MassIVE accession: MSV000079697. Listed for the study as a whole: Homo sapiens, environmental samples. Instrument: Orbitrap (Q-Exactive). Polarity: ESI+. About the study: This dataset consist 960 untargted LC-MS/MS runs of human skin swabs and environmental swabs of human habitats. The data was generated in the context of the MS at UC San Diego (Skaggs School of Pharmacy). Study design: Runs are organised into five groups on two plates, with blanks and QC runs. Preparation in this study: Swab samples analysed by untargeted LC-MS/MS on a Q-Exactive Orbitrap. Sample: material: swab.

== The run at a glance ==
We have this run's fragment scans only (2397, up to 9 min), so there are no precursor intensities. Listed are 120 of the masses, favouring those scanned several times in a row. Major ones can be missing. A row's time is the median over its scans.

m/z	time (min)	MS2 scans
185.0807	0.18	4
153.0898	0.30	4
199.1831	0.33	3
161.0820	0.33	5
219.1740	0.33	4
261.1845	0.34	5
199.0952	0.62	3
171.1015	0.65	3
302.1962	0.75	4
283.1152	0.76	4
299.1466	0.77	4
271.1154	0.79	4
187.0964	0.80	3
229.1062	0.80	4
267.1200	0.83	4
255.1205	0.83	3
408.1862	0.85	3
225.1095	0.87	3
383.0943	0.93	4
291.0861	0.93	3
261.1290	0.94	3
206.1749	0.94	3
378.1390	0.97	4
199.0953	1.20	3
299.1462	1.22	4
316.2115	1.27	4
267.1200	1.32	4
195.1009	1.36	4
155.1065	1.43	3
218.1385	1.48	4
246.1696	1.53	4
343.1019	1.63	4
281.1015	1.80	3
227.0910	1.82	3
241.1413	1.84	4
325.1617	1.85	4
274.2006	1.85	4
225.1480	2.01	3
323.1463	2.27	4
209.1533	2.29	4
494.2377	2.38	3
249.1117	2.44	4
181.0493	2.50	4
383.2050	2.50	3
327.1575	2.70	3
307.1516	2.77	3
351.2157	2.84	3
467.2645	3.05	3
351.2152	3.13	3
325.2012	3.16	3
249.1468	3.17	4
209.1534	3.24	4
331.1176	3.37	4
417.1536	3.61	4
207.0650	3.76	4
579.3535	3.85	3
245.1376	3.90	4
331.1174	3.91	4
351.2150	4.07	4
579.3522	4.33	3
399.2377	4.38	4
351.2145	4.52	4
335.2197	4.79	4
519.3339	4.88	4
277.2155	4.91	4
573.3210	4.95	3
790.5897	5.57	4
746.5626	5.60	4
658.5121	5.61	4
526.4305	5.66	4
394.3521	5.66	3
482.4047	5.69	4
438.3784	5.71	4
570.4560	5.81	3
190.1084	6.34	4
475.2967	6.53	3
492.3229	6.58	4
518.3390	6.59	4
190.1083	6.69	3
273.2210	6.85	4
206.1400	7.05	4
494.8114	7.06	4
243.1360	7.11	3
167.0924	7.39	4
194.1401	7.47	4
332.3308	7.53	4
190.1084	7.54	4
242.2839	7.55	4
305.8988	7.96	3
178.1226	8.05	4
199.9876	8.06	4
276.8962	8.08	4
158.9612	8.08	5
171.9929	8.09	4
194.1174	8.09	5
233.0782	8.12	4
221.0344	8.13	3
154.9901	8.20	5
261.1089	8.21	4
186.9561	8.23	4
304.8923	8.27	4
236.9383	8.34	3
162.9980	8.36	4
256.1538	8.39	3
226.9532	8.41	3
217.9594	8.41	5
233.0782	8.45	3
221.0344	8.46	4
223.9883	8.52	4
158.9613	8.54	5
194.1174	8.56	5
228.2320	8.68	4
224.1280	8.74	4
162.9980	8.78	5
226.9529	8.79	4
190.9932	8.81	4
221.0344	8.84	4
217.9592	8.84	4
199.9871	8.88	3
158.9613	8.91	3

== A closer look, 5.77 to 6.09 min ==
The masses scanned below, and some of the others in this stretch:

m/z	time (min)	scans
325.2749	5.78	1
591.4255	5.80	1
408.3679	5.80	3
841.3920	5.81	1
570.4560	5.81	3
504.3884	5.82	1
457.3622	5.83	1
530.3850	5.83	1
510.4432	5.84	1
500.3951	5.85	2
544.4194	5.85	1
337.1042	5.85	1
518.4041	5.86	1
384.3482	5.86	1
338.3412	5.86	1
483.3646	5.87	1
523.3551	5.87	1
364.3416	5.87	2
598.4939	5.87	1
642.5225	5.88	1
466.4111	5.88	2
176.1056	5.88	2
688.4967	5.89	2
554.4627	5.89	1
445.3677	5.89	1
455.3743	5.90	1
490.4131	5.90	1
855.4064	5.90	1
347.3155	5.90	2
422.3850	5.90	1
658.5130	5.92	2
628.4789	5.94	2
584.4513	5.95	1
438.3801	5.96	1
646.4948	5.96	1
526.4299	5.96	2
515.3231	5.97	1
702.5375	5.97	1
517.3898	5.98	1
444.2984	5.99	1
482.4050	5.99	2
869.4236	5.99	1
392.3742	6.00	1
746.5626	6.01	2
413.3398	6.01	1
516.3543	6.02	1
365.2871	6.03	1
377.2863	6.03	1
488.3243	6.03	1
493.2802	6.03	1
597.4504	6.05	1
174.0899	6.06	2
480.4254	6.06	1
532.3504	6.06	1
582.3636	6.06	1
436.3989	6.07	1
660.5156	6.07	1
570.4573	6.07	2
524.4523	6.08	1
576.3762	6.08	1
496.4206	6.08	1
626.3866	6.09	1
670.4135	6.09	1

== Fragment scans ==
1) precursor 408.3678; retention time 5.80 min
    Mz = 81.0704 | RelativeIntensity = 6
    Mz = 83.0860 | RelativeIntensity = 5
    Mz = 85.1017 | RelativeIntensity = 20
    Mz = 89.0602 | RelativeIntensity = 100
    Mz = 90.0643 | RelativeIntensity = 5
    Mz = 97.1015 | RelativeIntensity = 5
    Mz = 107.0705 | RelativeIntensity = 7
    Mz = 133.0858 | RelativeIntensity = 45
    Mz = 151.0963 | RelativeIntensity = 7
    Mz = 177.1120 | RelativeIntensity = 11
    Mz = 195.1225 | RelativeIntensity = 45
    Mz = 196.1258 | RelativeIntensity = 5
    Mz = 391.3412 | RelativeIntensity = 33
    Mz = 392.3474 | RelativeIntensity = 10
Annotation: [M+NH4]+ of C22H46O5; a weak lead is 2-[2-[2-(2-tetradecoxyethoxy)ethoxy]ethoxy]ethanol, CCCCCCCCCCCCCCOCCOCCOCCOCCO or something close to it. (p = 0.69). Class: Organooxygen compounds.
Annotated peaks:
  m/z 81.0704 C6H9+
  m/z 83.0860 C6H11+
  m/z 85.1017 C6H13+
  m/z 97.1015 C7H13+
  m/z 107.0705 C4H11O3+
  m/z 151.0963 C6H15O4+
  m/z 195.1225 C8H19O5+
  m/z 391.3412 C22H47O5+

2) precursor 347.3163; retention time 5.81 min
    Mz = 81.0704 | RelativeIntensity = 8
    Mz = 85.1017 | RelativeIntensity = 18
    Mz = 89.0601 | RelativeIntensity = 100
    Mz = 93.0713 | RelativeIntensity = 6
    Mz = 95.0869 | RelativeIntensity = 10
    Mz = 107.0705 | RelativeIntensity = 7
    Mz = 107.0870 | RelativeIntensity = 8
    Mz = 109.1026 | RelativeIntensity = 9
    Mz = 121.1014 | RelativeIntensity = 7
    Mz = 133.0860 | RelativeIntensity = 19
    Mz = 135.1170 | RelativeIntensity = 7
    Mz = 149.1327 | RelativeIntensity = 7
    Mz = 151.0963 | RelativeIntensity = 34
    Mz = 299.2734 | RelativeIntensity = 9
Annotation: [M+H]+ of C20H42O4; a weak lead is 2-[2-(2-tetradecoxyethoxy)ethoxy]ethanol, CCCCCCCCCCCCCCOCCOCCOCCO or something close to it. (p = 0.69). Class: Organooxygen compounds.
Annotated peaks:
  m/z 81.0704 C6H9+
  m/z 85.1017 C6H13+
  m/z 107.0705 C4H11O3+
  m/z 135.1170 C10H15+
  m/z 149.1327 C11H17+
  m/z 151.0963 C6H15O4+

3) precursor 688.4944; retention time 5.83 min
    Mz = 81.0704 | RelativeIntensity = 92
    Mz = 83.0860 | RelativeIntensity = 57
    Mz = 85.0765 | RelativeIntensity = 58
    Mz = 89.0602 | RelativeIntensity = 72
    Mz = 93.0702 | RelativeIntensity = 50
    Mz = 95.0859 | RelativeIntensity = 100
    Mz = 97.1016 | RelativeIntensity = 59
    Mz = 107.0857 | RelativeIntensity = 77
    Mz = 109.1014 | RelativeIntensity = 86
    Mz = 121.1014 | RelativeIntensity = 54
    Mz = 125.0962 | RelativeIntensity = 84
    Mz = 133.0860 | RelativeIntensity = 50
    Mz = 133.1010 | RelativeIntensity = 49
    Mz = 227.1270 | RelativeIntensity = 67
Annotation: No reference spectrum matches. Formula: undetermined. Fragments with one fitting formula: 109.1014 C8H13+, 107.0857 C8H11+, 97.1016 C7H13+, 95.0859 C7H11+, 93.0702 C7H9+, 89.0602 C4H9O2+, 85.0765 C4H9N2+, 83.0860 C6H11+, 81.0704 C6H9+.

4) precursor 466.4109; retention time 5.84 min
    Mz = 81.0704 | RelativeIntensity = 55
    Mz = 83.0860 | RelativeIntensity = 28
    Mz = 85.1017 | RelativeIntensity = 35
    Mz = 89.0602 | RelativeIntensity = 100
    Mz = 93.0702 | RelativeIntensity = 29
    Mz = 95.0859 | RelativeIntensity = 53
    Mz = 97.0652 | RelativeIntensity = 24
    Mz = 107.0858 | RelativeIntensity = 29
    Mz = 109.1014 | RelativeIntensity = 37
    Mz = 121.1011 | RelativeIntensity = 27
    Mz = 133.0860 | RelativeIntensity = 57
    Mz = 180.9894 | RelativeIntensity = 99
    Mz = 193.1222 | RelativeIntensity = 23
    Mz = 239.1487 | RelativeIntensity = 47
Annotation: C25H56NO6+; most likely C25H52O6 as [M+NH4]+. No structure assigned. (p = 0.85). Class: Organooxygen compounds. A better scan would help confirm this.
Annotated peaks:
  m/z 81.0704 C6H9+
  m/z 83.0860 C6H11+
  m/z 85.1017 C6H13+
  m/z 93.0702 C7H9+
  m/z 95.0859 C7H11+
  m/z 97.0652 C6H9O+
  m/z 107.0858 C8H11+
  m/z 109.1014 C8H13+
  m/z 193.1222 C12H17O2+
  m/z 239.1487 C10H23O6+
Structure candidates for C25H52O6 [M+NH4]+, most likely first:
  CCCCCCCCCCCCOCCOCCOCC(C)OCC(C)OCC(C)O (in silico) 9%
  CCCCCCCCCCCCOCC(C)OCC(C)OCC(C)OCCOCCO 5%
  other 86%

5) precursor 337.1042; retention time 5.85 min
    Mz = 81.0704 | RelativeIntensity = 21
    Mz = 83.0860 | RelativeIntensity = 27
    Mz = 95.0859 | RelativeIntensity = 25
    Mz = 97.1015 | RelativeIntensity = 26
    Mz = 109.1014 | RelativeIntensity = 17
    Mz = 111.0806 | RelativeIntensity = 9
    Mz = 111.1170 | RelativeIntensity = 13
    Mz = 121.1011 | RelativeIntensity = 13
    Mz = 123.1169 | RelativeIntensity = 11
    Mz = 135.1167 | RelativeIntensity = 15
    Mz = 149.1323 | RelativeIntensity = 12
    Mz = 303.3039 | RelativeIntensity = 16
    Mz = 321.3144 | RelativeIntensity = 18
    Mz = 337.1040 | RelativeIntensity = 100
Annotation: [M+Na]+ of C18H18O5, probably Diethylene glycol dibenzoate, O=C(OCCOCCOC(=O)c1ccccc1)c1ccccc1. Another ion of the same compound would help confirm this. (p = 0.75).
Annotated peaks:
  m/z 81.0704 C6H9+
  m/z 83.0860 C6H11+
  m/z 95.0859 C7H11+
  m/z 97.1015 C7H13+
  m/z 109.1014 C8H13+
  m/z 111.0806 C7H11O+
  m/z 135.1167 C10H15+
  m/z 337.1040 C18H18NaO5+ (precursor)

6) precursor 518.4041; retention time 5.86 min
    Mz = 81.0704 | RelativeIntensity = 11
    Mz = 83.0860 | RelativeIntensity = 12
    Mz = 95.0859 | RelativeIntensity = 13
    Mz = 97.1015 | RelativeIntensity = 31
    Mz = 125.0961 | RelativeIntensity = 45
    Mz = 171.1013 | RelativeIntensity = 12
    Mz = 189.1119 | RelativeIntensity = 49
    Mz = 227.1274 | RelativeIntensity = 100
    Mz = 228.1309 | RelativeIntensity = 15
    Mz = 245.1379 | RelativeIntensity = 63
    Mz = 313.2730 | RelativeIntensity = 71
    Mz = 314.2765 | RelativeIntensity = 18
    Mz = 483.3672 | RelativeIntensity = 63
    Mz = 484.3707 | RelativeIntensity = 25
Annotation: Tentative composition C28H56NO7+.
Annotated peaks:
  m/z 81.0704 C6H9+
  m/z 83.0860 C6H11+
  m/z 95.0859 C7H11+
  m/z 97.1015 C7H13+
  m/z 171.1013 C9H15O3+
  m/z 189.1119 C9H17O4+
  m/z 227.1274 C12H19O4+
  m/z 245.1379 C12H21O5+
  m/z 313.2730 C19H37O3+
  m/z 483.3672 C28H51O6+

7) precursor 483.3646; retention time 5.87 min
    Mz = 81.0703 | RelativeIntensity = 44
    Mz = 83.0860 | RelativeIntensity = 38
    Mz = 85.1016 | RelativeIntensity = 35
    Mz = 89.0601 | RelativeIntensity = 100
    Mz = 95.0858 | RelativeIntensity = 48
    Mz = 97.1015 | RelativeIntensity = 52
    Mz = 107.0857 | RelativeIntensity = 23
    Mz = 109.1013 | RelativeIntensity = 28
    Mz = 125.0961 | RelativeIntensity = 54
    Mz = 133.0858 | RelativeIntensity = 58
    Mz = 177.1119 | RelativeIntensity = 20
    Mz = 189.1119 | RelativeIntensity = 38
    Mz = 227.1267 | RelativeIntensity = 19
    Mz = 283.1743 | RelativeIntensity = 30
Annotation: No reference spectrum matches. Ranked ion formulas (unconfirmed): C26H52NaO6+ 0.10. Fragments with one fitting formula: 109.1013 C8H13+, 107.0857 C8H11+, 97.1015 C7H13+, 95.0858 C7H11+, 89.0601 C4H9O2+, 85.1016 C6H13+, 83.0860 C6H11+, 81.0703 C6H9+.

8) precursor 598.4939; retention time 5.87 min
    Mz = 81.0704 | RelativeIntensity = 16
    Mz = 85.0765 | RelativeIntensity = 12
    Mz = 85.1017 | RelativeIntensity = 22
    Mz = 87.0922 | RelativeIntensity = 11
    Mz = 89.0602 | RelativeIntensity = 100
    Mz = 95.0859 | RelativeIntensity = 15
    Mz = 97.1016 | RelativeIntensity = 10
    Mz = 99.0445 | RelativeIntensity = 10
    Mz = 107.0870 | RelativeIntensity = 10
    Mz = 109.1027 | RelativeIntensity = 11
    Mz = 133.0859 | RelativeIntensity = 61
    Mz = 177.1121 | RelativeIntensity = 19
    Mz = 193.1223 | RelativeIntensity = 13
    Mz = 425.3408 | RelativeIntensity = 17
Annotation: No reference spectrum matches. Formula: undetermined. Fragments with one fitting formula: 99.0445 C5H7O2+, 97.1016 C7H13+, 95.0859 C7H11+, 89.0602 C4H9O2+, 87.0922 C4H11N2+, 85.1017 C6H13+, 85.0765 C4H9N2+, 81.0704 C6H9+.

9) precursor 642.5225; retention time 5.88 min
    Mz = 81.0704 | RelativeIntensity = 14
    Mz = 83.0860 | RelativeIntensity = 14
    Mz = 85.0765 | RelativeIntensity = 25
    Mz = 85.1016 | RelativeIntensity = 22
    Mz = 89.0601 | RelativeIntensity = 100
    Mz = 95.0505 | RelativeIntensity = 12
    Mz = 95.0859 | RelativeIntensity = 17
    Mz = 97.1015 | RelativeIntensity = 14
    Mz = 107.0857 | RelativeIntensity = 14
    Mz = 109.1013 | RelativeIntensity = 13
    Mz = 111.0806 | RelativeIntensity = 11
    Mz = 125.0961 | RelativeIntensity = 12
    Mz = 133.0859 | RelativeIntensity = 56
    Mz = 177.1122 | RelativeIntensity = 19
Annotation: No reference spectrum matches. Formula: undetermined. Fragments with one fitting formula: 111.0806 C7H11O+, 109.1013 C8H13+, 107.0857 C8H11+, 97.1015 C7H13+, 95.0859 C7H11+, 89.0601 C4H9O2+, 85.1016 C6H13+, 85.0765 C4H9N2+, 83.0860 C6H11+, 81.0704 C6H9+.

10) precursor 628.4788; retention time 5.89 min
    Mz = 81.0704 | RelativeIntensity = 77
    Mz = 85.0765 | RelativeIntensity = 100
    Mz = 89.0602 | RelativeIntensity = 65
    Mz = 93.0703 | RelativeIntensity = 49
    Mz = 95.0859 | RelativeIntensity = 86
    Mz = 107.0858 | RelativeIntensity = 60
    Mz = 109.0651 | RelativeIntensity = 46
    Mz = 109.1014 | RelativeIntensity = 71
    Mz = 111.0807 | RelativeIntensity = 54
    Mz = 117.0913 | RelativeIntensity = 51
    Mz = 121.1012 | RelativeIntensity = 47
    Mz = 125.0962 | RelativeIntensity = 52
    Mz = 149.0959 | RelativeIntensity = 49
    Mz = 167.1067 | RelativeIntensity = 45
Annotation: C35H66NO8+; most likely C35H62O8 as [M+NH4]+. No structure assigned. (p = 0.93). Class: Fatty Acyls.
Annotated peaks:
  m/z 81.0704 C6H9+
  m/z 93.0703 C7H9+
  m/z 95.0859 C7H11+
  m/z 107.0858 C8H11+
  m/z 109.0651 C7H9O+
  m/z 109.1014 C8H13+
  m/z 111.0807 C7H11O+
  m/z 117.0913 C6H13O2+
  m/z 167.1067 C10H15O2+

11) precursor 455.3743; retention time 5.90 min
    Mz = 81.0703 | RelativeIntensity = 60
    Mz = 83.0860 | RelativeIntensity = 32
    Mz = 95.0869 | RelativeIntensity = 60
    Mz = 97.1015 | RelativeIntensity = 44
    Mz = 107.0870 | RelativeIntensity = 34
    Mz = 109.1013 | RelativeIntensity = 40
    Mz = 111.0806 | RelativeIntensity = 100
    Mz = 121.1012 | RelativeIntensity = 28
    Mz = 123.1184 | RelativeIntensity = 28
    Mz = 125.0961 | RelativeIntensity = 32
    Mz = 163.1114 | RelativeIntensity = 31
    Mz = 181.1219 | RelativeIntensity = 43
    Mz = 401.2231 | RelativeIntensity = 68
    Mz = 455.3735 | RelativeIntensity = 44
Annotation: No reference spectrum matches. Formula: undetermined. Fragments with one fitting formula: 163.1114 C11H15O+, 111.0806 C7H11O+, 109.1013 C8H13+, 97.1015 C7H13+, 83.0860 C6H11+, 81.0703 C6H9+.

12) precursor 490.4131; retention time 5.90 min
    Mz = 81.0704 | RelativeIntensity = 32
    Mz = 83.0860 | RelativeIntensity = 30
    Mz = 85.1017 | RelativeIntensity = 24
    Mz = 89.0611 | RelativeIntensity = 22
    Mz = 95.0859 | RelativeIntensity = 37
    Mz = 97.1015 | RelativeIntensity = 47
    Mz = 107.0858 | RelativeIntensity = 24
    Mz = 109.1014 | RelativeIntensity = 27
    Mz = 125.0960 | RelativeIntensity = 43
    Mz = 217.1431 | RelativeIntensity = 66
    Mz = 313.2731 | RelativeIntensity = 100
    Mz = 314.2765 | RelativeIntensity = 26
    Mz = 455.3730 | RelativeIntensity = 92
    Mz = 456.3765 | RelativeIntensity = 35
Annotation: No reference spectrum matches. Formula: undetermined. Fragments with one fitting formula: 109.1014 C8H13+, 107.0858 C8H11+, 97.1015 C7H13+, 95.0859 C7H11+, 85.1017 C6H13+, 83.0860 C6H11+, 81.0704 C6H9+.

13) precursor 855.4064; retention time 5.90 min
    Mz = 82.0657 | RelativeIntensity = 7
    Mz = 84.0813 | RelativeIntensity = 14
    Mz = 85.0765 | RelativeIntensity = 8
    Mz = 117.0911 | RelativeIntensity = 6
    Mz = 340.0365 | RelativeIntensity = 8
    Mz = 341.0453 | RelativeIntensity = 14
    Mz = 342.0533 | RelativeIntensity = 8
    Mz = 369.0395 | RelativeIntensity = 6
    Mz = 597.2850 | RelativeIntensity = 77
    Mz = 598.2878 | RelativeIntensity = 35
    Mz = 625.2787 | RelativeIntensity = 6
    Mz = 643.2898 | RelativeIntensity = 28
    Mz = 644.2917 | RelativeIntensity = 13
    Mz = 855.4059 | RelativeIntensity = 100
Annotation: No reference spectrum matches. Formula: undetermined. Fragments with one fitting formula: 117.0911 C6H13O2+, 85.0765 C4H9N2+, 84.0813 C5H10N+, 82.0657 C5H8N+.

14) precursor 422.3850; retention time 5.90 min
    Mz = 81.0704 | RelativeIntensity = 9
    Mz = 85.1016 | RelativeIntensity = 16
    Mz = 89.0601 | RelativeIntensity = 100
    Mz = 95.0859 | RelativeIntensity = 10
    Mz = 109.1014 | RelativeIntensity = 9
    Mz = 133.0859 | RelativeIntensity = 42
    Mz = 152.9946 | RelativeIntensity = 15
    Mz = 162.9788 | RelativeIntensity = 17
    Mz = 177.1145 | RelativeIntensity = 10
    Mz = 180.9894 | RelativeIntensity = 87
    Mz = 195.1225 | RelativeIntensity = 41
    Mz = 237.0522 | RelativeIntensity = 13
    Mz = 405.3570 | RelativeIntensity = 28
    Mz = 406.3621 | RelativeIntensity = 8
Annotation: [M+NH4]+ of C23H48O5; a weak lead is 2-[2-[2-(2-pentadecoxyethoxy)ethoxy]ethoxy]ethanol, CCCCCCCCCCCCCCCOCCOCCOCCOCCO or something close to it. (p = 0.50).
Annotated peaks:
  m/z 81.0704 C6H9+
  m/z 85.1016 C6H13+
  m/z 95.0859 C7H11+
  m/z 109.1014 C8H13+
  m/z 195.1225 C8H19O5+
  m/z 405.3570 C23H49O5+
Structure candidates for C23H48O5 [M+NH4]+, most likely first:
  2-[2-[2-(2-pentadecoxyethoxy)ethoxy]ethoxy]ethanol, CCCCCCCCCCCCCCCOCCOCCOCCOCCO 42%
  other 58%

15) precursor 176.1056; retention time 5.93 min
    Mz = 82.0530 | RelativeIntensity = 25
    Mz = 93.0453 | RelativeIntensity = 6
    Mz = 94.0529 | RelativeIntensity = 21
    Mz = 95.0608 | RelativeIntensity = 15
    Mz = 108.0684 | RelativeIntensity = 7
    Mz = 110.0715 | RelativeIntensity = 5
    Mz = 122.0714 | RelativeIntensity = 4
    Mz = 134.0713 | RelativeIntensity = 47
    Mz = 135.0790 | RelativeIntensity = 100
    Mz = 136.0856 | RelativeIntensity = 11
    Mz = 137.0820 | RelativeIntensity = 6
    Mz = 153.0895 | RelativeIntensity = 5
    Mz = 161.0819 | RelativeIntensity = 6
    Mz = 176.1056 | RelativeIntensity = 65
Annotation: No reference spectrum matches. Formula: undetermined. Fragments with one fitting formula: 161.0819 C8H9N4+, 137.0820 C6H9N4+, 134.0713 C7H8N3+, 110.0715 C5H8N3+.

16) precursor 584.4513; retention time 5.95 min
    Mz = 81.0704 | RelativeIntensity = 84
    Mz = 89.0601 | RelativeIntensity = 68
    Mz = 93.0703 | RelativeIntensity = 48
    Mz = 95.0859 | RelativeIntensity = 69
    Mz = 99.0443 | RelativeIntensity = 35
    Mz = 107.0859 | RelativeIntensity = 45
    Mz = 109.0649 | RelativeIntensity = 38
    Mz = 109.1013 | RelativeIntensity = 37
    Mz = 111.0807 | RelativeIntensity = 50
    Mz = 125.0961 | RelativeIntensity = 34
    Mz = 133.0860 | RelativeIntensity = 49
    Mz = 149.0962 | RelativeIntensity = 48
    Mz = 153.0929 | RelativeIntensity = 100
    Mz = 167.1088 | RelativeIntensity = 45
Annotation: The ion is C33H62NO7+. (p = 0.93).
Annotated peaks:
  m/z 81.0704 C6H9+
  m/z 93.0703 C7H9+
  m/z 95.0859 C7H11+
  m/z 99.0443 C5H7O2+
  m/z 107.0859 C8H11+
  m/z 109.0649 C7H9O+
  m/z 109.1013 C8H13+
  m/z 111.0807 C7H11O+

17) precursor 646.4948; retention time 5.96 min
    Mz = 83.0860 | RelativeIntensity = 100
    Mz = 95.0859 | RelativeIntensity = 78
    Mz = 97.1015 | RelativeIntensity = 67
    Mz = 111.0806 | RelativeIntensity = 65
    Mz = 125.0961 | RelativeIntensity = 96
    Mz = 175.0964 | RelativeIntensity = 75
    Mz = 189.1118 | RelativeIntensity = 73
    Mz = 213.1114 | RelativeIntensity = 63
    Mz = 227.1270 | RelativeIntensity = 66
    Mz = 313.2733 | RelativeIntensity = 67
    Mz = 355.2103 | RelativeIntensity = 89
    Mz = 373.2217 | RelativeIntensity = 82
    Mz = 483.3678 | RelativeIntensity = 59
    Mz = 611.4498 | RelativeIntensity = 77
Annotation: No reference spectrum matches. Formula: undetermined. Fragments with one fitting formula: 111.0806 C7H11O+, 97.1015 C7H13+, 95.0859 C7H11+, 83.0860 C6H11+.

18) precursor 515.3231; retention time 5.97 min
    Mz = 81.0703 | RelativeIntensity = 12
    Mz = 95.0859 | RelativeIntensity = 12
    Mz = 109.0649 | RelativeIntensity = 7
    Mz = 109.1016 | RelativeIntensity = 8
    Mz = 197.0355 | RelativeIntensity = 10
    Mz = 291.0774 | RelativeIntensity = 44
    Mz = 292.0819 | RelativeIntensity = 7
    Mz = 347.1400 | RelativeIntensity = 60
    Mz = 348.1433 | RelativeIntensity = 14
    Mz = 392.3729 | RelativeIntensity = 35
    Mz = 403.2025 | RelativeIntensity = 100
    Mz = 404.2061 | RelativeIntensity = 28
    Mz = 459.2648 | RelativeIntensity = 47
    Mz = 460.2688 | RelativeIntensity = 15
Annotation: The ion is C24H51O9S+. A better scan would help confirm this.

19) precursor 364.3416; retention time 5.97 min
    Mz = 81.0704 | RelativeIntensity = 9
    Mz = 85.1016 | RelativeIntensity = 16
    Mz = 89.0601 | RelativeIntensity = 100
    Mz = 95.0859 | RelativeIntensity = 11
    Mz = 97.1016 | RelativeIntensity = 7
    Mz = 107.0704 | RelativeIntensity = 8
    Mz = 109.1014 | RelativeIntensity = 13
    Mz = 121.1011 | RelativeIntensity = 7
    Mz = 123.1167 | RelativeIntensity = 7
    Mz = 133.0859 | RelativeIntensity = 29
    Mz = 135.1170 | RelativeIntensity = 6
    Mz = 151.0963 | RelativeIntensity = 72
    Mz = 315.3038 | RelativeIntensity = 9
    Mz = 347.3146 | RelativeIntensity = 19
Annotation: Appears at about the same time as scan 2, and together they fit one molecule, C20H42O4, as [M+H]+ there and [M+NH4]+ here. [M+NH4]+ of C20H42O4; a weak lead is 2-[2-(2-tetradecoxyethoxy)ethoxy]ethanol, CCCCCCCCCCCCCCOCCOCCOCCO or something close to it. (p = 0.57). Class: Organooxygen compounds.
Annotated peaks:
  m/z 81.0704 C6H9+
  m/z 85.1016 C6H13+
  m/z 95.0859 C7H11+
  m/z 97.1016 C7H13+
  m/z 107.0704 C4H11O3+
  m/z 109.1014 C8H13+
  m/z 123.1167 C9H15+
  m/z 135.1170 C10H15+
  m/z 151.0963 C6H15O4+
  m/z 347.3146 C20H43O4+

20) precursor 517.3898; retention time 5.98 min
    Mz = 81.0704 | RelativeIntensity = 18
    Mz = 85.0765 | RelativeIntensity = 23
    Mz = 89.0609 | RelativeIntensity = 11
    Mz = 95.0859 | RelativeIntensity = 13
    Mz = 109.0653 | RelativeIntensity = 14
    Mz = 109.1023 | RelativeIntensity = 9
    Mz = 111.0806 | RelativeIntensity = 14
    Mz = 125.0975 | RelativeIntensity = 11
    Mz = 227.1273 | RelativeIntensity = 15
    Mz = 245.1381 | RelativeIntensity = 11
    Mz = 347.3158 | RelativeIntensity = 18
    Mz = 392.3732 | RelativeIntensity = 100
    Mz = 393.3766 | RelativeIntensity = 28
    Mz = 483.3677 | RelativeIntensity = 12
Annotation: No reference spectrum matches. Formula: undetermined. Fragments with one fitting formula: 111.0806 C7H11O+, 109.0653 C7H9O+, 95.0859 C7H11+, 85.0765 C4H9N2+, 81.0704 C6H9+.

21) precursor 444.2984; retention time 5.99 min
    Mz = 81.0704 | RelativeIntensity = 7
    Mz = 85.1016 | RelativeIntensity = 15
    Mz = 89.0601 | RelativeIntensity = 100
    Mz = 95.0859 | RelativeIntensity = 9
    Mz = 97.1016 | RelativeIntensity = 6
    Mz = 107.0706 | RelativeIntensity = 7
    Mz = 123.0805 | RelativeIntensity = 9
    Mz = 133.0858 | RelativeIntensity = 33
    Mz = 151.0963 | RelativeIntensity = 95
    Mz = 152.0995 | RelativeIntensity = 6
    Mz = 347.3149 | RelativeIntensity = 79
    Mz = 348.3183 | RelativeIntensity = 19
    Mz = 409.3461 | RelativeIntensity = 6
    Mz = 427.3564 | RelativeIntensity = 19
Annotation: [M+NH4]+ of C20H42O7S; a weak lead is 2-[2-(2-tetradecoxyethoxy)ethoxy]ethyl hydrogen sulfate, CCCCCCCCCCCCCCOCCOCCOCCOS(=O)(=O)O or something close to it. (p = 0.57).
Annotated peaks:
  m/z 81.0704 C6H9+
  m/z 85.1016 C6H13+
  m/z 89.0601 C4H9O2+
  m/z 95.0859 C7H11+
  m/z 97.1016 C7H13+
  m/z 107.0706 C4H11O3+
  m/z 151.0963 C6H15O4+
  m/z 347.3149 C20H43O4+

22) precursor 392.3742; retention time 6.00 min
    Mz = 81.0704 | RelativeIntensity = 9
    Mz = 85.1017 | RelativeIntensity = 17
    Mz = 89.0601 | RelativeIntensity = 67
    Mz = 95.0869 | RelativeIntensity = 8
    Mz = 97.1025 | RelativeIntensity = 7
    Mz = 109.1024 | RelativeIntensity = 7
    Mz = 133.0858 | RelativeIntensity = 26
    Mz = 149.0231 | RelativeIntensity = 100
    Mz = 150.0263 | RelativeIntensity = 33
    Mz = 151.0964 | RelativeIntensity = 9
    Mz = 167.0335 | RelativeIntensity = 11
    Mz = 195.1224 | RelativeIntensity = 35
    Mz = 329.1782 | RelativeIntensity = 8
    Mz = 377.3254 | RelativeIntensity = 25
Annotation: Tentative composition C22H50NO4+.

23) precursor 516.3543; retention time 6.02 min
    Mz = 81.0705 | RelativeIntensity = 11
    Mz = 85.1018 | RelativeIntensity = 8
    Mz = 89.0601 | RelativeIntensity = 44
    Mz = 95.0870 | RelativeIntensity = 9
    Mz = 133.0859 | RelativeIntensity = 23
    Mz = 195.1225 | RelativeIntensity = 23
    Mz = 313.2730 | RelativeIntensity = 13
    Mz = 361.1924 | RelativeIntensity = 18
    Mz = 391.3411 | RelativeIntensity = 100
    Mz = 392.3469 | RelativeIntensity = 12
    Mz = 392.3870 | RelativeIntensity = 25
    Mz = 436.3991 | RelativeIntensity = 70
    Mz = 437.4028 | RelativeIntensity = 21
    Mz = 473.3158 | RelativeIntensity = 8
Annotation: Tentative composition C24H54NO8S+. The call may need more than this one scan. (p = 0.50).
Annotated peaks:
  m/z 81.0705 C6H9+
  m/z 85.1018 C6H13+
  m/z 89.0601 C4H9O2+
  m/z 195.1225 C8H19O5+
  m/z 391.3411 C22H47O5+

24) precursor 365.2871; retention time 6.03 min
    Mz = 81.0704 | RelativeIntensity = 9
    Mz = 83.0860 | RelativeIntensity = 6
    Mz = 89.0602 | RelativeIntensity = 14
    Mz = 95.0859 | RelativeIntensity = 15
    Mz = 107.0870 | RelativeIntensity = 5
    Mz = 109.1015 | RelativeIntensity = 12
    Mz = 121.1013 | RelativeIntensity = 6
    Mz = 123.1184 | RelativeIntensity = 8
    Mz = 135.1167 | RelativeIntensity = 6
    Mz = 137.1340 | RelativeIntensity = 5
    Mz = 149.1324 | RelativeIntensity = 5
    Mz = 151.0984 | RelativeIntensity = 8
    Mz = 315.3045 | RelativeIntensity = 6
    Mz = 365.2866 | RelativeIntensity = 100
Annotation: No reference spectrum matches. Formula: undetermined. Fragments with one fitting formula: 149.1324 C11H17+, 135.1167 C10H15+, 109.1015 C8H13+, 95.0859 C7H11+, 89.0602 C4H9O2+, 83.0860 C6H11+, 81.0704 C6H9+.

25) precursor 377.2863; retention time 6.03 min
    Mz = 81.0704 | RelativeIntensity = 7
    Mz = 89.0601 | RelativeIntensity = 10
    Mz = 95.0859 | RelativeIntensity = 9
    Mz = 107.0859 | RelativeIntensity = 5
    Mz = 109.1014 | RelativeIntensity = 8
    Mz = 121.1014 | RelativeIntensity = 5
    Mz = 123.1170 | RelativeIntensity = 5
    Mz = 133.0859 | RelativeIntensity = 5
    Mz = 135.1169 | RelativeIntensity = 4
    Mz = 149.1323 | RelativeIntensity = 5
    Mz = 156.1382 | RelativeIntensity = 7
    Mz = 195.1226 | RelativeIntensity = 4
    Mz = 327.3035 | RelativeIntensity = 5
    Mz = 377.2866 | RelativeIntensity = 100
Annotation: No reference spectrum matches. Formula: undetermined. Fragments with one fitting formula: 156.1382 C9H18NO+, 149.1323 C11H17+, 135.1169 C10H15+, 123.1170 C9H15+, 109.1014 C8H13+, 107.0859 C8H11+, 95.0859 C7H11+, 89.0601 C4H9O2+, 81.0704 C6H9+.

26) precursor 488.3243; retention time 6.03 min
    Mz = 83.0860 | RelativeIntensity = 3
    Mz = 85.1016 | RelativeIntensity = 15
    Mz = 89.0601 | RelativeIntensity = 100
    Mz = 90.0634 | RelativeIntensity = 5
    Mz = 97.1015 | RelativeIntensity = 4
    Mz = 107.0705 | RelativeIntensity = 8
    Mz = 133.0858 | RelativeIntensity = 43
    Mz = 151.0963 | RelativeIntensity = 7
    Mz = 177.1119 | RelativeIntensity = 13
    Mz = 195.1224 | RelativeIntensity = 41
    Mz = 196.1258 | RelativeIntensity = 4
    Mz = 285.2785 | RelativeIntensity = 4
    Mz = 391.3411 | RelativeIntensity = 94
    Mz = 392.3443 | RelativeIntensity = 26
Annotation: Likely CCCCCCCCCCCCCCOCCOCCOCCOCCOS(=O)(=O)O or a close isomer (C22H46O8S, [M+NH4]+). (p = 0.74).
Annotated peaks:
  m/z 85.1016 C6H13+
  m/z 89.0601 C4H9O2+
  m/z 97.1015 C7H13+
  m/z 107.0705 C4H11O3+
  m/z 151.0963 C6H15O4+
  m/z 177.1119 C8H17O4+
  m/z 195.1224 C8H19O5+
  m/z 391.3411 C22H47O5+

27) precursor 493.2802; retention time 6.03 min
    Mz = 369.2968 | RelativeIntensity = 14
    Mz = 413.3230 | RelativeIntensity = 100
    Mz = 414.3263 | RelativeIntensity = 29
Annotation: Comes out with scan 26, and the two masses fit one molecule, C22H46O8S, as [M+NH4]+ there and [M+Na]+ here. Likely CCCCCCCCCCCCCCOCCOCCOCCOCCOS(=O)(=O)O or a close isomer (C22H46O8S, [M+Na]+). (p = 0.74). Class: Organic sulfuric acids and derivatives.
Annotated peaks:
  m/z 369.2968 C20H42NaO4+
  m/z 413.3230 C22H46NaO5+

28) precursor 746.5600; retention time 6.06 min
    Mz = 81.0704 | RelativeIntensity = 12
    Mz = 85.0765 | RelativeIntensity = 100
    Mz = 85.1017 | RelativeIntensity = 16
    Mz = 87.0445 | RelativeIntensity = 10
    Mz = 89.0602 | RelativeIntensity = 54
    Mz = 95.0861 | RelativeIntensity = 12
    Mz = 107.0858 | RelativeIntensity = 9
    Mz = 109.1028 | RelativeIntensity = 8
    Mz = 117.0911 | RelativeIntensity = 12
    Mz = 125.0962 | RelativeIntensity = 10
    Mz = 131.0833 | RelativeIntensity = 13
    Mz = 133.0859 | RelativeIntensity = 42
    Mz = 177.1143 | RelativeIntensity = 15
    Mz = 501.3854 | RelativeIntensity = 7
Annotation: C37H80NO13+; most likely C37H76O13 as [M+NH4]+. No structure assigned. A better scan would help confirm this. (p = 0.71).
Annotated peaks:
  m/z 81.0704 C6H9+
  m/z 85.1017 C6H13+
  m/z 87.0445 C4H7O2+
  m/z 89.0602 C4H9O2+
  m/z 95.0861 C7H11+
  m/z 107.0858 C8H11+
  m/z 117.0911 C6H13O2+
  m/z 177.1143 C11H15NO+•
Structure candidates for C37H76O13 [M+NH4]+, most likely first:
  CCCCCCCCCCCCCOCCOCCOCCOCCOCCOCCOCCOCCOCCOCCOCCOCCO 27%
  CC(C)CCCCCCCCCCOCCOCCOCCOCCOCCOCCOCCOCCOCCOCCOCCOCCO 3%
  other 70%

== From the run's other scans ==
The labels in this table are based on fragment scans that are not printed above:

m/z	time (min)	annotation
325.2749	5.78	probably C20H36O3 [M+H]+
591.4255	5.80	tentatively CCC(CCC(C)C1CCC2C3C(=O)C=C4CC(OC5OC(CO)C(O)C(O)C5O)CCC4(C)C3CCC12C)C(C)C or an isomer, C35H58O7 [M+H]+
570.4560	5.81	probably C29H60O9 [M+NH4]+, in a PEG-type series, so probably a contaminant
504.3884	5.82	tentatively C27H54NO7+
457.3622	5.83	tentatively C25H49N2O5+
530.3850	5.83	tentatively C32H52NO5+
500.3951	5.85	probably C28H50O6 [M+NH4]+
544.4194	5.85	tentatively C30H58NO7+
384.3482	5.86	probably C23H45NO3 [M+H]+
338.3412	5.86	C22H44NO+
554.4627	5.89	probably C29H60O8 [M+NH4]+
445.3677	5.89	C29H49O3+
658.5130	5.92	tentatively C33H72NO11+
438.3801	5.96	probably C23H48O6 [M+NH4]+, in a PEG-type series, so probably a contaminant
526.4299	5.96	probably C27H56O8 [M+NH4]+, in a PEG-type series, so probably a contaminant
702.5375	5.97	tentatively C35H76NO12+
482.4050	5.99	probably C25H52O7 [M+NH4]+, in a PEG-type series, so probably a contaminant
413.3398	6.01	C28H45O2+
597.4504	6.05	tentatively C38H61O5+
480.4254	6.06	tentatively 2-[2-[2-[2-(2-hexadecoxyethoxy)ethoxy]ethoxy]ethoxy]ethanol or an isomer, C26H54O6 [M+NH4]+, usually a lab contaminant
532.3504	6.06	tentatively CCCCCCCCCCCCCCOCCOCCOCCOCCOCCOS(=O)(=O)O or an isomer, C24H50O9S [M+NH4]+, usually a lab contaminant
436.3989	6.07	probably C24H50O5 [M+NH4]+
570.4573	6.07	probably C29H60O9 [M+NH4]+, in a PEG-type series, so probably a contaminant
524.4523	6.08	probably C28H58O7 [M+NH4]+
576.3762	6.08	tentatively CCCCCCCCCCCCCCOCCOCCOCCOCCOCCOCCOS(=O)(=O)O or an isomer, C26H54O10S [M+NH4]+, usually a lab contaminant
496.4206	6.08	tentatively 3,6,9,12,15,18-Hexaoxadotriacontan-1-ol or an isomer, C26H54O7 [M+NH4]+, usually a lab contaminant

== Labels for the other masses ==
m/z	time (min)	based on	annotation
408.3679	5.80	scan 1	tentatively 2-[2-[2-(2-tetradecoxyethoxy)ethoxy]ethoxy]ethanol or an isomer, C22H46O5 [M+NH4]+, usually a lab contaminant
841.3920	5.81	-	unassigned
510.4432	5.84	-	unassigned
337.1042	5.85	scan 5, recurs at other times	likely Diethylene glycol dibenzoate, C18H18O5 [M+Na]+, usually a lab contaminant (perhaps background, or a peak's tail)
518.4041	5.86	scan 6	tentatively C28H56NO7+
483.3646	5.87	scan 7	unassigned
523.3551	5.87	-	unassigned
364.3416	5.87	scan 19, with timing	probably [M+NH4]+ of the molecule that gives 347.3155 (tentatively 2-[2-(2-tetradecoxyethoxy)ethoxy]ethanol or an isomer), usually a lab contaminant
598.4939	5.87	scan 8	unassigned
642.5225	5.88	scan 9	unassigned
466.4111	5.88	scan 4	probably C25H52O6 [M+NH4]+
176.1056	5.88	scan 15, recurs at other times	unassigned (perhaps background, or a peak's tail)
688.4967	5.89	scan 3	unassigned
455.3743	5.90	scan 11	unassigned
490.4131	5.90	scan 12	unassigned
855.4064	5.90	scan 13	unassigned
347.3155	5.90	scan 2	tentatively 2-[2-(2-tetradecoxyethoxy)ethoxy]ethanol or an isomer, C20H42O4 [M+H]+, usually a lab contaminant
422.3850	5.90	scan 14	tentatively 2-[2-[2-(2-pentadecoxyethoxy)ethoxy]ethoxy]ethanol or an isomer, C23H48O5 [M+NH4]+, usually a lab contaminant
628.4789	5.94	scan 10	probably C35H62O8 [M+NH4]+
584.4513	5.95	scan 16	C33H62NO7+
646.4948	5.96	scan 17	unassigned
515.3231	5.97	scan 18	probably C24H51O9S+
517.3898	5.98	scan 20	unassigned
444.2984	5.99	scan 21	tentatively 2-[2-(2-tetradecoxyethoxy)ethoxy]ethyl hydrogen sulfate or an isomer, C20H42O7S [M+NH4]+, usually a lab contaminant
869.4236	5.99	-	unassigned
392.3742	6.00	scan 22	tentatively C22H50NO4+
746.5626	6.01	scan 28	probably C37H76O13 [M+NH4]+
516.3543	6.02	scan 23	tentatively C24H54NO8S+
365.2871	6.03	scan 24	unassigned
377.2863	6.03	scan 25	unassigned
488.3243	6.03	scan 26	likely CCCCCCCCCCCCCCOCCOCCOCCOCCOS(=O)(=O)O or an isomer, C22H46O8S [M+NH4]+, usually a lab contaminant
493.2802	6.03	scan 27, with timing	probably [M+Na]+ of the molecule that gives 488.3243 (likely CCCCCCCCCCCCCCOCCOCCOCCOCCOS(=O)(=O)O or an isomer), usually a lab contaminant
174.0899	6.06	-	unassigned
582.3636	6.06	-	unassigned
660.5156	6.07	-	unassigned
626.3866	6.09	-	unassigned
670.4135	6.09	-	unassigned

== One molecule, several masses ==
- At 5.90 min, 2 masses probably come from one molecule, tentatively 2-[2-(2-tetradecoxyethoxy)ethoxy]ethanol or an isomer (C20H42O4), usually a lab contaminant: 347.3155 [M+H]+ and 364.3416 [M+NH4]+.
- At 6.03 min, 2 masses probably come from one molecule, likely CCCCCCCCCCCCCCOCCOCCOCCOCCOS(=O)(=O)O or an isomer (C22H46O8S), usually a lab contaminant: 488.3243 [M+NH4]+ and 493.2802 [M+Na]+.